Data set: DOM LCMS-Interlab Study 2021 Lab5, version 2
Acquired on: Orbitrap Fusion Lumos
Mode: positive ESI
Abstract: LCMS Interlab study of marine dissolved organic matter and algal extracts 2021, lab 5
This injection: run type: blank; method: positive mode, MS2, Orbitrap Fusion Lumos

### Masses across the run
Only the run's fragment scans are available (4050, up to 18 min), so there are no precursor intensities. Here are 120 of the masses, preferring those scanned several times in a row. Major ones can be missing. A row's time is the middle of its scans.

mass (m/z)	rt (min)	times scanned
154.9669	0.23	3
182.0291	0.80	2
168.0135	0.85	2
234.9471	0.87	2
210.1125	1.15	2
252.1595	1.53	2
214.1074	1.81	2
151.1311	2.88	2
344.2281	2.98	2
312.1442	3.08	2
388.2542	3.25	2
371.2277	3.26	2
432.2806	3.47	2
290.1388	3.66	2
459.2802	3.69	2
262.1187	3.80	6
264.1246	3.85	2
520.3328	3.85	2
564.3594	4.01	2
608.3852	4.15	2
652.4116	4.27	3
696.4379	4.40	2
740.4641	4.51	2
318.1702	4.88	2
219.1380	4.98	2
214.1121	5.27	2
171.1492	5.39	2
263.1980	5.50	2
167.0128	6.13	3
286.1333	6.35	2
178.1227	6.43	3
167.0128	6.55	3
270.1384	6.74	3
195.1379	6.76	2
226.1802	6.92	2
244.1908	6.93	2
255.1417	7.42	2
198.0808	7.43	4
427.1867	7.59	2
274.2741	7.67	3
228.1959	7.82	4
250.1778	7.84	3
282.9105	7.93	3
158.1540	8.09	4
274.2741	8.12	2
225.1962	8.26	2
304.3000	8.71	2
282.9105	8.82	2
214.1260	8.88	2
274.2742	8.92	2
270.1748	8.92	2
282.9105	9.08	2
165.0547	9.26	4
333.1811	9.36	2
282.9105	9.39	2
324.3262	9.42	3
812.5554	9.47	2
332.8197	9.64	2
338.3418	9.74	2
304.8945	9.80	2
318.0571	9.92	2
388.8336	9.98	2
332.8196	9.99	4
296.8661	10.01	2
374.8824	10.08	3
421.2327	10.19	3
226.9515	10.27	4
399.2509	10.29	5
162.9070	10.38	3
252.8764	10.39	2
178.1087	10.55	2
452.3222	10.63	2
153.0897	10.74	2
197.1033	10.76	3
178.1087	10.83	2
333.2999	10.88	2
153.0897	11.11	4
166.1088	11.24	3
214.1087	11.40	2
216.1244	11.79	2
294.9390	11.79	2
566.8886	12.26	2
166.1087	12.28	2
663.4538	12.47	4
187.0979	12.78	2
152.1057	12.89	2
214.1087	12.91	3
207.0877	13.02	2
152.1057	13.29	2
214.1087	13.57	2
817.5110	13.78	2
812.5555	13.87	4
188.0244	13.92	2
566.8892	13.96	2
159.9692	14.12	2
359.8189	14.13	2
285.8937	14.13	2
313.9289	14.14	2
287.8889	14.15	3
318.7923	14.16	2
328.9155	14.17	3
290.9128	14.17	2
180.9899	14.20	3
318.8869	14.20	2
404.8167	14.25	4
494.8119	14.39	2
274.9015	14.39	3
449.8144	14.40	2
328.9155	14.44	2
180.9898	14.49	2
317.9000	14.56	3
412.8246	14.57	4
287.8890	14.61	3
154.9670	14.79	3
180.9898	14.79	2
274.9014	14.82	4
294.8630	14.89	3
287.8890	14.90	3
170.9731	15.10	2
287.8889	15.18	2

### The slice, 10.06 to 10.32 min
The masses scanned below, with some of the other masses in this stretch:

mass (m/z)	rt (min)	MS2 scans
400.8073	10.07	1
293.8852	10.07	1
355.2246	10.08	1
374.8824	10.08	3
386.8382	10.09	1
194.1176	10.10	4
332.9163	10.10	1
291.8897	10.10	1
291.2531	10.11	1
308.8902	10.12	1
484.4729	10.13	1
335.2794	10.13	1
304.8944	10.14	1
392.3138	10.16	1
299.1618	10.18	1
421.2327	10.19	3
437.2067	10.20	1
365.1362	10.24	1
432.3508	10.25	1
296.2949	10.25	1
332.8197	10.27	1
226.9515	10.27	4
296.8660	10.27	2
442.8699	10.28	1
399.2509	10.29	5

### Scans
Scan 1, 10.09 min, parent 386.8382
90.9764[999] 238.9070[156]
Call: Reads as inorganic or metal-containing ion.

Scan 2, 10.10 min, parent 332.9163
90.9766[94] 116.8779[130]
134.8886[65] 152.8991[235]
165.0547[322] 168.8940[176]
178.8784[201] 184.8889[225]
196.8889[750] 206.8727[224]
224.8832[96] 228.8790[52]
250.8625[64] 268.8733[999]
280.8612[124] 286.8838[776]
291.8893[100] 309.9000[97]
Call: Reads as inorganic or metal-containing ion.

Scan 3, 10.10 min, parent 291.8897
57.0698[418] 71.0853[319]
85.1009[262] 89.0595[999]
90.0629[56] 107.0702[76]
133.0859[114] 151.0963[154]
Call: Small ions: 89.0595 C4H9O2+, 85.1009 C6H13+, 71.0853 C5H11+, 57.0698 C4H9+.

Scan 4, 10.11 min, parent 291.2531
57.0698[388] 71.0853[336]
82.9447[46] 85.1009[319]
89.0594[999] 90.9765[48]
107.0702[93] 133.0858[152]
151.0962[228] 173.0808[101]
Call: [M+H]+ of C16H34O4; a weak lead is 2-[2-(2-decoxyethoxy)ethoxy]ethanol, CCCCCCCCCCOCCOCCOCCO or something close to it. Class: Organooxygen compounds.
Peak assignments: 57.0698 C4H9+; 71.0853 C5H11+; 85.1009 C6H13+; 107.0702 C4H11O3+ loss of C12H24O; 151.0962 C6H15O4+ loss of C10H20

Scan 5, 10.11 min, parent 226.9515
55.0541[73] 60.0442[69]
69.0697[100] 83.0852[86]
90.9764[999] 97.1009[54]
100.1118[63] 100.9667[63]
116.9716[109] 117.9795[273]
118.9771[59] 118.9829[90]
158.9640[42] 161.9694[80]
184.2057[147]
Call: Reads as salt cluster ion.

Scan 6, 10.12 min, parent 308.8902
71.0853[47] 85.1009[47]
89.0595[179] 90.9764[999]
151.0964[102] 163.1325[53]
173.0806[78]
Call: Small ions: 89.0595 C4H9O2+.

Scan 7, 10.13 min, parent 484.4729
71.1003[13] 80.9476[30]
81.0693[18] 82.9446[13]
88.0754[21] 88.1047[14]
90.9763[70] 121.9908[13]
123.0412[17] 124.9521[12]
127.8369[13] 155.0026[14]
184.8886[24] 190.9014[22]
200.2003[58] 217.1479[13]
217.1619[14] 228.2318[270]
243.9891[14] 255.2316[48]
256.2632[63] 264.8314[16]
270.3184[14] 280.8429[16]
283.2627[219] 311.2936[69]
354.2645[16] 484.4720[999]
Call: Tentative composition C30H62NO3+.
Peak assignments: 81.0693 C6H9+; 88.0754 C4H10NO+; 200.2003 C12H26NO+; 228.2318 C14H30NO+; 255.2316 C16H31O2+; 256.2632 C16H34NO+; 283.2627 C18H35O2+; 311.2936 C20H39O2+ loss of C10H23NO; 484.4720 C30H62NO3+ precursor

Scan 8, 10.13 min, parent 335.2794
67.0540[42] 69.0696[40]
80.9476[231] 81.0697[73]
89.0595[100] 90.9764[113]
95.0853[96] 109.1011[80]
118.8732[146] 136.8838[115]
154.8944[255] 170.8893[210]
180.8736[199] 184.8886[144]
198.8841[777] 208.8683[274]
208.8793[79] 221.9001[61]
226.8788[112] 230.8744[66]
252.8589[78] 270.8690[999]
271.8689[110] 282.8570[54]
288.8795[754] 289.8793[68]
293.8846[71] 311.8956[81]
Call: Composition C18H39O5+; not identified further. This scan alone may not settle the call. Some main peaks are unassigned, so the spectrum may be mixed.

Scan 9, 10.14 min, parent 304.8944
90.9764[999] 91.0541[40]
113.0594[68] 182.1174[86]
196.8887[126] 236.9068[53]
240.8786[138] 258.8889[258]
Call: Reads as inorganic or metal-containing ion.

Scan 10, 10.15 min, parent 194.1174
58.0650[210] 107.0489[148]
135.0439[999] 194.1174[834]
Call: C11H16NO2+; most likely C11H16NO2 as [M]+. No structure assigned.
Peak assignments: 58.0650 C3H8N+ loss of C8H8O2; 107.0489 C7H7O+ loss of C4H9NO; 135.0439 C8H7O2+ loss of C3H9N; 194.1174 C11H16NO2+ precursor
Ranked candidates for C11H16NO2 [M]+: 0.57 (4-carboxyphenyl)methyl-trimethylazanium, C[N+](C)(C)Cc1ccc(C(=O)O)cc1; 0.06 (3-carboxyphenyl)methyl-trimethylazanium, C[N+](C)(C)Cc1cccc(C(=O)O)c1; 0.37 other

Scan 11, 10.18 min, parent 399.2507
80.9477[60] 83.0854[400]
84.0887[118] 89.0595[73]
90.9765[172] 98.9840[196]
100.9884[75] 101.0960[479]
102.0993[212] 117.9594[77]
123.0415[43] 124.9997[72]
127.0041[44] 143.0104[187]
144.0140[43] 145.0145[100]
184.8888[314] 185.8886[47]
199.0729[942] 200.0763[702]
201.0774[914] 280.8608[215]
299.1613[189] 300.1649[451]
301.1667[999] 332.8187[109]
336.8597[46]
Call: Tentative composition C18H40O7P+.

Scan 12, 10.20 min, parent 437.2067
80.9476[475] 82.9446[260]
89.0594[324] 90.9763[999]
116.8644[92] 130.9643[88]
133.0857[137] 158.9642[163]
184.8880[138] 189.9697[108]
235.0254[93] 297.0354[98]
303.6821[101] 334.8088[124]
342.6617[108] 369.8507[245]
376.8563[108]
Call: Tentative composition C18H39KO7P+. This ion alone may not settle the call.

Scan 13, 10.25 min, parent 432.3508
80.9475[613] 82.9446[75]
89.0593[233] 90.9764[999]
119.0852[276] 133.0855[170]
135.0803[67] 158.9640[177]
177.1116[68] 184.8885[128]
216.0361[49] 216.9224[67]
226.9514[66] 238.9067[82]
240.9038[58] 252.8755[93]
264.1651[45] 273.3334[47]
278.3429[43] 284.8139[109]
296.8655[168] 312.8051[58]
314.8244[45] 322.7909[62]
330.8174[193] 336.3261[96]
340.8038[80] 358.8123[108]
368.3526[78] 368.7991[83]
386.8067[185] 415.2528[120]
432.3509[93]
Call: Small ions: 135.0803 C9H11O+, 133.0855 C6H13O3+, 119.0852 C9H11+, 89.0593 C4H9O2+.

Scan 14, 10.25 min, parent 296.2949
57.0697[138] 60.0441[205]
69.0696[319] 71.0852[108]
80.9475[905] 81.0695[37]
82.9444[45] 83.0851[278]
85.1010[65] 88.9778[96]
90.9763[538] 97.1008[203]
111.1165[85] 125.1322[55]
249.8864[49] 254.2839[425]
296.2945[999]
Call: Composition C19H38NO+; not identified further.
Peak assignments: 57.0697 C4H9+; 60.0441 C2H6NO+; 69.0696 C5H9+; 71.0852 C5H11+; 81.0695 C6H9+; 83.0851 C6H11+; 85.1010 C6H13+; 97.1008 C7H13+ loss of C12H25NO; 111.1165 C8H15+ loss of C11H23NO; 125.1322 C9H17+ loss of C10H21NO; 254.2839 C17H36N+ loss of C2H2O; 296.2945 C19H38NO+ precursor

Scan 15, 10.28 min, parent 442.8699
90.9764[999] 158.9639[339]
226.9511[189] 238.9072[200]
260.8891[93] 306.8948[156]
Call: Reads as inorganic or metal-containing ion.

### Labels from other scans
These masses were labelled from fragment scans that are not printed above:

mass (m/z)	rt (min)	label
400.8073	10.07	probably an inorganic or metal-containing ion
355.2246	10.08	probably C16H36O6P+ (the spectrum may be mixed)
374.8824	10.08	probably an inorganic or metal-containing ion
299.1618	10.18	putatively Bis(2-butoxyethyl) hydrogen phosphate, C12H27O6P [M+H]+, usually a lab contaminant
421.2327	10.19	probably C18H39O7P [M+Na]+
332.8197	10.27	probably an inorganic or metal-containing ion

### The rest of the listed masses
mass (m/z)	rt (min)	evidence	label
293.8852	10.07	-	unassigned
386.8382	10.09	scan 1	probably an inorganic or metal-containing ion
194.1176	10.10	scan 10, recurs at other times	probably C11H16NO2 [M]+ (perhaps background, or a peak's tail)
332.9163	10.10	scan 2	probably an inorganic or metal-containing ion
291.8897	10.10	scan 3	unassigned
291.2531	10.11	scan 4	tentatively 2-[2-(2-decoxyethoxy)ethoxy]ethanol or an isomer, C16H34O4 [M+H]+, usually a lab contaminant
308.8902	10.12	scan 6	unassigned
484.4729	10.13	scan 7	tentatively C30H62NO3+
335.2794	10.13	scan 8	probably C18H39O5+ (the spectrum may be mixed)
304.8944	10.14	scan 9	probably an inorganic or metal-containing ion
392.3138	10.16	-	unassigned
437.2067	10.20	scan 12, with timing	probably [M+K]+ of the molecule that gives 421.2327 (C18H39O7P)
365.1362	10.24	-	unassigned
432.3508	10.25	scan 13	unassigned
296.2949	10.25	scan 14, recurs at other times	C19H38NO+ (perhaps background, or a peak's tail)
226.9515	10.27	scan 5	probably a salt cluster ion
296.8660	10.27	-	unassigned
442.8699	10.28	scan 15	probably an inorganic or metal-containing ion
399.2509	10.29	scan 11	tentatively C18H40O7P+

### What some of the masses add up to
- At 10.19 min, 2 masses probably come from one molecule, C18H39O7P: 421.2327 [M+Na]+ and 437.2067 [M+K]+.